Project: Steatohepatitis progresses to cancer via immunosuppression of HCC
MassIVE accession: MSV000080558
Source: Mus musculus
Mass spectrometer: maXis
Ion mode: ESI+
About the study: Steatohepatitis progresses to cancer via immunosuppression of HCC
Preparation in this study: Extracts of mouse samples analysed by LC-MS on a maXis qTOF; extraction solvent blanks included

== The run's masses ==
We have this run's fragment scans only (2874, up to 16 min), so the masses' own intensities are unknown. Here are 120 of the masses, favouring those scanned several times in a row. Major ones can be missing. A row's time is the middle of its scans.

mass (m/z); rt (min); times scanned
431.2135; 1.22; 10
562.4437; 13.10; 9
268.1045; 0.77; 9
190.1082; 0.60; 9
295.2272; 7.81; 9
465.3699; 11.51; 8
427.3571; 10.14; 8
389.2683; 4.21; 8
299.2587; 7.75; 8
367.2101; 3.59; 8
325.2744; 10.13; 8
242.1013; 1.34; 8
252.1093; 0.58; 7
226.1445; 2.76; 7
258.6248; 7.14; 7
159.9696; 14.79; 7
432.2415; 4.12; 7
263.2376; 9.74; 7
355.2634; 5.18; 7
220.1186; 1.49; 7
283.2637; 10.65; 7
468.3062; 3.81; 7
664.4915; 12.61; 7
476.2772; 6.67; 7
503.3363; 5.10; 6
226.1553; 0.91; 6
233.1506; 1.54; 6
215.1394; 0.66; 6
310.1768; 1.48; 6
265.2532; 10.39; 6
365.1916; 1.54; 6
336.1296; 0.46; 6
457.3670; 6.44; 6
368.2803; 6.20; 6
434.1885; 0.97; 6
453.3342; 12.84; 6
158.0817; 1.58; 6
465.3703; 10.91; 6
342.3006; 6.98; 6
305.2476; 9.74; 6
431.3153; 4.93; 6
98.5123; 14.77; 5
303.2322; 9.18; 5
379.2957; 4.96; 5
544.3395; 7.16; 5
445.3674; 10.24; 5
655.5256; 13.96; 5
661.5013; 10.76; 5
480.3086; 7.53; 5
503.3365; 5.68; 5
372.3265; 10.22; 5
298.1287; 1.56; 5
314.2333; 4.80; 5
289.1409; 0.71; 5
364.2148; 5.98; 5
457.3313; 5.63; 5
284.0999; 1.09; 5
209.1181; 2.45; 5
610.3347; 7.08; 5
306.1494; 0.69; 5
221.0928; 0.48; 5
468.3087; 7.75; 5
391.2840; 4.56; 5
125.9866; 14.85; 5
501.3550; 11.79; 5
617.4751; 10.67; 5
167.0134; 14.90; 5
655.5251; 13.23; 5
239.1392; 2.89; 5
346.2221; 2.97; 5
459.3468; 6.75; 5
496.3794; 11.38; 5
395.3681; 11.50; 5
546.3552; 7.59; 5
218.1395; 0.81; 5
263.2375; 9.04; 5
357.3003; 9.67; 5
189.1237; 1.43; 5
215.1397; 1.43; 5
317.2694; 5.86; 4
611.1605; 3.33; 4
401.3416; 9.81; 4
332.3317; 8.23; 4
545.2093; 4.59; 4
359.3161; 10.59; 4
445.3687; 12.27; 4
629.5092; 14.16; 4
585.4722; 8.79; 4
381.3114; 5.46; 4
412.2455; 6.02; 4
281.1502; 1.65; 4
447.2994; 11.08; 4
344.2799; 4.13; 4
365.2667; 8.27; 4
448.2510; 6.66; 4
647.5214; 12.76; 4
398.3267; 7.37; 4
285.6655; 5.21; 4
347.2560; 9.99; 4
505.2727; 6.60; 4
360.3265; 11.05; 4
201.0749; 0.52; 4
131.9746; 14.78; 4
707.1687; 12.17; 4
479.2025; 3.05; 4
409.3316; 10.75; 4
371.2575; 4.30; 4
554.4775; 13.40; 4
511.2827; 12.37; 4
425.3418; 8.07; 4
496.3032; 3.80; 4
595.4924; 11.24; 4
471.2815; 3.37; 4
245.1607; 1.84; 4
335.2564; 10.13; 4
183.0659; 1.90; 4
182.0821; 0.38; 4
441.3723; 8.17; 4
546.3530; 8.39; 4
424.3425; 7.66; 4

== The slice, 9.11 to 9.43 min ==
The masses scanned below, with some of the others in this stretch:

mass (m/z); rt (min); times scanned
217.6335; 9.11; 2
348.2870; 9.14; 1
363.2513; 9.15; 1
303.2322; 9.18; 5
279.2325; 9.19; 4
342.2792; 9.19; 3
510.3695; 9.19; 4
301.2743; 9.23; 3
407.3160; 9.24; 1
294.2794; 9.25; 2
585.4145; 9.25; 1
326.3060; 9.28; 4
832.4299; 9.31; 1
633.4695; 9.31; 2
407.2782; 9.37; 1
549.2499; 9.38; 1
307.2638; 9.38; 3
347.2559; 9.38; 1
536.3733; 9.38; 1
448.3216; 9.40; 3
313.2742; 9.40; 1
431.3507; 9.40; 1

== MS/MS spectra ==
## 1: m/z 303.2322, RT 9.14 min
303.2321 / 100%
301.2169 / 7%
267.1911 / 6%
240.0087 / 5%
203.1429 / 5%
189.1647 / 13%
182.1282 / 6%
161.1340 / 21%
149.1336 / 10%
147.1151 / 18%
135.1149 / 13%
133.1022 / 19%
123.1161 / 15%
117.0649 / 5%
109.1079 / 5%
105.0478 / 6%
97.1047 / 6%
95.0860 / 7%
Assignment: The ion is C20H31O2+.

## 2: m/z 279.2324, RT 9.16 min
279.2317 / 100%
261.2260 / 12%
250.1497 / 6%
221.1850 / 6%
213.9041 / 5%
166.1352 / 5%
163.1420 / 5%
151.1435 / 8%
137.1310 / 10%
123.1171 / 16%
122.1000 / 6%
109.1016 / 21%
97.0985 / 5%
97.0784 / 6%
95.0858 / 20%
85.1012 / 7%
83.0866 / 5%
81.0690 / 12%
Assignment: The ion is C18H31O2+.

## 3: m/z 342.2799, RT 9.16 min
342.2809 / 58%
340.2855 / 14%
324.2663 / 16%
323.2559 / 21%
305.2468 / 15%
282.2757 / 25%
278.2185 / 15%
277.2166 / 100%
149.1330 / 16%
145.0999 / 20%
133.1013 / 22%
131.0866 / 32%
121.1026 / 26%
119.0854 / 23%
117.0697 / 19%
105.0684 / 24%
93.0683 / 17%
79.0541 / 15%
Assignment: Best ion formula, uncertain: C23H36NO+. A better scan would help confirm this.

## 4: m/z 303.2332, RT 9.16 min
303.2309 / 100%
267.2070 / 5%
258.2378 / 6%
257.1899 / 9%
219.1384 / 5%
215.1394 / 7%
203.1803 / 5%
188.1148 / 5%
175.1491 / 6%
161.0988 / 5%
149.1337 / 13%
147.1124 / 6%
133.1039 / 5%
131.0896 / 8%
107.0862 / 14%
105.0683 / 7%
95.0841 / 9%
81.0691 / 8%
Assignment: The ion is C20H31O2+.

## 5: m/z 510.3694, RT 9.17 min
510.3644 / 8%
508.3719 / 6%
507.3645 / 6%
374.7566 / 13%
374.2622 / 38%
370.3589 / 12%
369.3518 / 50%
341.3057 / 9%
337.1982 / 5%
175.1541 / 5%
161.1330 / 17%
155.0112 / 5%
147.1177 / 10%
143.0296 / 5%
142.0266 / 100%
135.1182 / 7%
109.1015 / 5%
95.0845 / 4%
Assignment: Likely CC(C)CCCC(C)C1CCC2C3CC=C4CC(OP(=O)(O)OCCN)CCC4(C)C3CCC12C or a close isomer (C29H52NO4P, [M+H]+).
Fragment ions:
  109.1015 = C8H13+
  135.1182 = C10H15+
  142.0266 = C2H9NO4P+
  147.1177 = C11H15+
  161.1330 = C12H17+
  369.3518 = C27H45+
Possible structures for C29H52NO4P [M+H]+ (probability):
  CC(C)CCCC(C)C1CCC2C3CC=C4CC(OP(=O)(O)OCCN)CCC4(C)C3CCC12C (0.34)
  not listed (0.66)

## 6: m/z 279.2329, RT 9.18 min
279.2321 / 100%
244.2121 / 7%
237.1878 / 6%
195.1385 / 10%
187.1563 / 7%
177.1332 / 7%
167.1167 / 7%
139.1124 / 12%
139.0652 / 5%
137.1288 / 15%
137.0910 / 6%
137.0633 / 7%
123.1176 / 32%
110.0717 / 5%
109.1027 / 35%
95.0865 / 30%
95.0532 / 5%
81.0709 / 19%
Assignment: The ion is C18H31O2+.

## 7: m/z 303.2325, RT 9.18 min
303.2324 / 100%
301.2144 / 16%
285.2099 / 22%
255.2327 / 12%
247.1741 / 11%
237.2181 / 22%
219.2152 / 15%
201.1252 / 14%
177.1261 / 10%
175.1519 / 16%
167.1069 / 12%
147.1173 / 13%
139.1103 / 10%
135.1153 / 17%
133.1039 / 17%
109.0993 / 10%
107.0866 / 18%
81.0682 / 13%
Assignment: The ion is C20H31O2+.

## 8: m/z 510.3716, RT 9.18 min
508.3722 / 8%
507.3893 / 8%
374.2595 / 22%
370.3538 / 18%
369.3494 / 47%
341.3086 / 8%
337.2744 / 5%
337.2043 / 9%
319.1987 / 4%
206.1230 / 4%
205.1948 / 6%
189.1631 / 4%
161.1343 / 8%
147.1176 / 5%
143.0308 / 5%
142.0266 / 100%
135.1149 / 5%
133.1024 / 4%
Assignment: Likely CC(C)CCCC(C)C1CCC2C3CC=C4CC(OP(=O)(O)OCCN)CCC4(C)C3CCC12C or a close isomer (C29H52NO4P, [M+H]+).
Fragment ions:
  133.1024 = C10H13+
  142.0266 = C2H9NO4P+
  147.1176 = C11H15+
  189.1631 = C14H21+
  205.1948 = C15H25+
Possible structures for C29H52NO4P [M+H]+ (probability):
  CC(C)CCCC(C)C1CCC2C3CC=C4CC(OP(=O)(O)OCCN)CCC4(C)C3CCC12C (0.34)
  not listed (0.66)

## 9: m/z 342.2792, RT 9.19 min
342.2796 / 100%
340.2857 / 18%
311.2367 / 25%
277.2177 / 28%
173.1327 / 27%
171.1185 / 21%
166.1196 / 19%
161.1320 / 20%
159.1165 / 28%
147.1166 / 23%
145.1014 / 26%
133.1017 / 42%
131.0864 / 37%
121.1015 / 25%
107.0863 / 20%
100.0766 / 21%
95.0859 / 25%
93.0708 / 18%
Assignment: Best ion formula, uncertain: C23H36NO+.
Fragment ions:
  93.0708 = C7H9+
  95.0859 = C7H11+
  100.0766 = C5H10NO+
  107.0863 = C8H11+
  121.1015 = C9H13+
  131.0864 = C10H11+
  133.1017 = C10H13+
  145.1014 = C11H13+
  147.1166 = C11H15+
  159.1165 = C12H15+
  161.1320 = C12H17+
  173.1327 = C13H17+
  311.2367 = C22H31O+ (CH5N lost)
  342.2796 = C23H36NO+ precursor
Possible structures (probability):
  CC1(N=C2CCC3C4CC=C5CC(O)CCC5(C)C4CCC23C)CC1 as [M+H]+ (0.14)
  CC(=O)C1C(N(C)C)CC2C3CC=C4CC(O)CCC4(C)C3CCC21C as [M+H-H2O]+ (0.07)
  CC12CCC3C(CCC4=CC(C=CCCN)CCC43C)C1CCC2=O as [M+H]+ (0.03)
  not listed (0.76)

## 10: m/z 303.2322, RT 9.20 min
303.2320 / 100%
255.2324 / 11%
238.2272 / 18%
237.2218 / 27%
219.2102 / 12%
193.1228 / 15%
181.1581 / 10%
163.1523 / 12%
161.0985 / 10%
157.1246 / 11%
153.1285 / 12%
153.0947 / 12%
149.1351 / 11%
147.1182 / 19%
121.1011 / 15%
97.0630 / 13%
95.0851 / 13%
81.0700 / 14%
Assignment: The ion is C20H31O2+.

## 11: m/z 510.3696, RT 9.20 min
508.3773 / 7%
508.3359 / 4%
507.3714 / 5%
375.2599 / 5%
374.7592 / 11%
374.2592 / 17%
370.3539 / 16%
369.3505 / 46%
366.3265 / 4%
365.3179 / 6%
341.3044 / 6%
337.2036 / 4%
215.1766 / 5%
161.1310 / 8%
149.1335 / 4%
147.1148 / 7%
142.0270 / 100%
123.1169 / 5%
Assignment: Likely CC(C)CCCC(C)C1CCC2C3CC=C4CC(OP(=O)(O)OCCN)CCC4(C)C3CCC12C or a close isomer (C29H52NO4P, [M+H]+). Class: Steroids and steroid derivatives.
Fragment ions:
  123.1169 = C9H15+
  142.0270 = C2H9NO4P+
  365.3179 = C20H46O3P+
  369.3505 = C27H45+
Possible structures for C29H52NO4P [M+H]+ (probability):
  CC(C)CCCC(C)C1CCC2C3CC=C4CC(OP(=O)(O)OCCN)CCC4(C)C3CCC12C (0.34)
  not listed (0.66)

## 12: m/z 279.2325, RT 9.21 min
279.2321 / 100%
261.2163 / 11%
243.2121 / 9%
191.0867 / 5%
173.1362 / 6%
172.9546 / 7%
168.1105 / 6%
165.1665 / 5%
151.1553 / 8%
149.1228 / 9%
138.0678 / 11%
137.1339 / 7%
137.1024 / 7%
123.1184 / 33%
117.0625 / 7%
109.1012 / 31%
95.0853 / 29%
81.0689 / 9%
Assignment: The ion is C18H31O2+.

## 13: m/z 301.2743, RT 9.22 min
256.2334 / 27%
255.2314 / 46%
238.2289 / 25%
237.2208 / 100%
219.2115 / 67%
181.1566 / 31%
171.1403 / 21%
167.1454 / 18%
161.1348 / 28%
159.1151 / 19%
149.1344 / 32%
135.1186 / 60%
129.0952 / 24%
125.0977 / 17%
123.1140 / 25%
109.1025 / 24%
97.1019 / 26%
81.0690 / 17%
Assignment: The ion is C18H37O3+.

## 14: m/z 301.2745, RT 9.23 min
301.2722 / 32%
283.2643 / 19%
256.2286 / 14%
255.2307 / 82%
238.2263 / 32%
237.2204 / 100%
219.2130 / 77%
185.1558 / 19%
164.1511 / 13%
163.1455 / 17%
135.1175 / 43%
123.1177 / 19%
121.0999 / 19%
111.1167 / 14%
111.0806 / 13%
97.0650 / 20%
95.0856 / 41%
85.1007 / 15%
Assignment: The ion is C18H37O3+. A better scan would help confirm this.

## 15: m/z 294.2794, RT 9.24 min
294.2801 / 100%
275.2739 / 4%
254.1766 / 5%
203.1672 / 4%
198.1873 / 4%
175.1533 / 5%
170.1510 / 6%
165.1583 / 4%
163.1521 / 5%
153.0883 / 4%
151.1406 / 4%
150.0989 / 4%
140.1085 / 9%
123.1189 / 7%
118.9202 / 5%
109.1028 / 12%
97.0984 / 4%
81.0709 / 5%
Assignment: Best ion formula, uncertain: C19H36NO+.

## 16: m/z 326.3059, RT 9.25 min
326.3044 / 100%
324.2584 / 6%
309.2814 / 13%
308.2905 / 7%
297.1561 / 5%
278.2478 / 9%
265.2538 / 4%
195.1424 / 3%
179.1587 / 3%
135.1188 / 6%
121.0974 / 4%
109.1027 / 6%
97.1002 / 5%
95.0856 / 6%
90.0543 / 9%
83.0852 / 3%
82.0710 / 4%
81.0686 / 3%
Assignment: The ion is C20H40NO2+.

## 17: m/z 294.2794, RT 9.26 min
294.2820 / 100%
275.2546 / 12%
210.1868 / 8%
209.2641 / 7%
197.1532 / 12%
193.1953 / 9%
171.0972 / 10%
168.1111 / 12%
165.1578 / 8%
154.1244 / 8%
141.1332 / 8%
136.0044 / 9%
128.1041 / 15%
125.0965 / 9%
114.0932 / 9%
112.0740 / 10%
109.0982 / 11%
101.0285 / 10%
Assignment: Best ion formula, uncertain: C19H36NO+.

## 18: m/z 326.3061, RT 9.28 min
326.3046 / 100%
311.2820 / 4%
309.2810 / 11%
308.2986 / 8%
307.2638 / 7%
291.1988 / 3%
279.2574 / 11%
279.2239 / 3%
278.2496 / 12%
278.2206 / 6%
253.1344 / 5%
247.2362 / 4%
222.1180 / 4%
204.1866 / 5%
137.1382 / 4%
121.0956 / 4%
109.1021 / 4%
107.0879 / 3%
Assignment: The ion is C20H40NO2+.

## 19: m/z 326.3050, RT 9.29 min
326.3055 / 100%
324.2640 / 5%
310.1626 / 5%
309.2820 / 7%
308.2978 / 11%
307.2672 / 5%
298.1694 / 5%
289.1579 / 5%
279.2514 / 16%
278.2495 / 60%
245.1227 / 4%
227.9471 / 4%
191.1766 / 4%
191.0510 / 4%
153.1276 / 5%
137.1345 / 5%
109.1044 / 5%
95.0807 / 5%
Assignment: The ion is C20H40NO2+.
Fragment ions:
  153.1276 = C10H17O+
  278.2495 = C18H32NO+
  326.3055 = C20H40NO2+ precursor

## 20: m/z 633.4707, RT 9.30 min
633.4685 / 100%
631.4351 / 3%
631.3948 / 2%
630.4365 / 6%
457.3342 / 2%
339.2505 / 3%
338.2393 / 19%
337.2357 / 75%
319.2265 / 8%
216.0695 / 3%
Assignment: Best ion formula, uncertain: C36H66NaO7+.
Fragment ions:
  337.2357 = C18H34NaO4+
  633.4685 = C36H66NaO7+ precursor
Possible structures for C36H66O7 [M+Na]+ (probability):
  CCCCCC=CCC(O)C(O)CCCCCCCC(=O)OC(CCCCCCCC(=O)O)C(O)CC=CCCCCC (in silico) (0.06)
  CCCCCC=CCC(O)C(O)CCCCCCCC(=O)OC(CC=CCCCCC)C(O)CCCCCCCC(=O)O (in silico) (0.03)
  CCCCCCC(O)CC=CCCCCCCC(O)C(=O)OC(CCCCCCC=CCC(O)CCCCCC)C(=O)O (in silico) (0.03)
  not listed (0.88)

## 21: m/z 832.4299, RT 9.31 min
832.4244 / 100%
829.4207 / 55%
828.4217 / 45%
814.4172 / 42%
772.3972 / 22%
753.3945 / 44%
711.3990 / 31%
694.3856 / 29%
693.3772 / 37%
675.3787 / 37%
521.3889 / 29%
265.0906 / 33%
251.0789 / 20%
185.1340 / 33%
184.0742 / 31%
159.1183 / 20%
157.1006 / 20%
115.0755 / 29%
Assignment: Precursor loses H2O to 814.4172. No formula scored well. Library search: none.

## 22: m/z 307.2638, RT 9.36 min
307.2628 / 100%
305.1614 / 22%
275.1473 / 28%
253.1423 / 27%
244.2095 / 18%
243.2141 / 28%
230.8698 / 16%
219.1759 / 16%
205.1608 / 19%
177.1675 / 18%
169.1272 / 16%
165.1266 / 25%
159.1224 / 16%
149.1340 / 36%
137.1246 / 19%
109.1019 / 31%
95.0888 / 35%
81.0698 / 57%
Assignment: The ion is C20H35O2+. Much of the strong signal is not assigned to this ion.

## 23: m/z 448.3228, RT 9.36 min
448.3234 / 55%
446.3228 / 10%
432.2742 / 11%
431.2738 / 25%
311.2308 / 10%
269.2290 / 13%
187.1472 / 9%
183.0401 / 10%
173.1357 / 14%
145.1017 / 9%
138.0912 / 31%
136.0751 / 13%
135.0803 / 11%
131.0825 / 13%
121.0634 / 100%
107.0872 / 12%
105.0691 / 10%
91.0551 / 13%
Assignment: By mass alone: 145.1017 C11H13+, 91.0551 C7H7+. No formula scored well. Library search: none.

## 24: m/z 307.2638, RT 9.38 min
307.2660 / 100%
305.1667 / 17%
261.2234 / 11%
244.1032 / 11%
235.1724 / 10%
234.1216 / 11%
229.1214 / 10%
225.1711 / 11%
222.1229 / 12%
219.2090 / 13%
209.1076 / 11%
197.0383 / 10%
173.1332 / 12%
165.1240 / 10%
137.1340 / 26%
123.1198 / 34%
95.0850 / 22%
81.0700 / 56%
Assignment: The ion is C20H35O2+.

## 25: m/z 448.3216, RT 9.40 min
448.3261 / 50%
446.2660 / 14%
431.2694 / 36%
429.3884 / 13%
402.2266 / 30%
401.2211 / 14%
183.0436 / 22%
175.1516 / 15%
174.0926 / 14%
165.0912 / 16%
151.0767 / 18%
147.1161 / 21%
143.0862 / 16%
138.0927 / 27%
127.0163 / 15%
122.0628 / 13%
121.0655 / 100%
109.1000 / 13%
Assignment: By mass alone: 151.0767 C9H11O2+, 143.0862 C11H11+, 121.0655 C8H9O+. No formula scored well. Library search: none.

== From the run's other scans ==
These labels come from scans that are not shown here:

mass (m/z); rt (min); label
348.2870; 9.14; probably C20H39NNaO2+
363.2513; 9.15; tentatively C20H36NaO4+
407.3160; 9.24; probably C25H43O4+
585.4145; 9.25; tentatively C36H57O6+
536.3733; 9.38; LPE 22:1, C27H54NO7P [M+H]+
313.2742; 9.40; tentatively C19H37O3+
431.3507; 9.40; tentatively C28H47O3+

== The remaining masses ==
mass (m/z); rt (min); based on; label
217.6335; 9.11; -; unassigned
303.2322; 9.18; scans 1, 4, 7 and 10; probably C20H31O2+
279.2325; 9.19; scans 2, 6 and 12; probably C18H31O2+
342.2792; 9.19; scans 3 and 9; tentatively C23H36NO+
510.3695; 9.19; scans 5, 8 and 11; likely CC(C)CCCC(C)C1CCC2C3CC=C4CC(OP(=O)(O)OCCN)CCC4(C)C3CCC12C or an isomer, C29H52NO4P [M+H]+
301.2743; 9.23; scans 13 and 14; probably C18H37O3+
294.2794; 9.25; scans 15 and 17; tentatively C19H36NO+
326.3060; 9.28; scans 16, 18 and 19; probably C20H40NO2+
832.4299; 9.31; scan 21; unassigned
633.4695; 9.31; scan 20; tentatively C36H66NaO7+
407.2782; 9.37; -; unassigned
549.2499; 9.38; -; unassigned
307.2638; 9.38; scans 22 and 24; probably C20H35O2+ (the spectrum may be mixed)
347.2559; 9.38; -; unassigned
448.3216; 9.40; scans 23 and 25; unassigned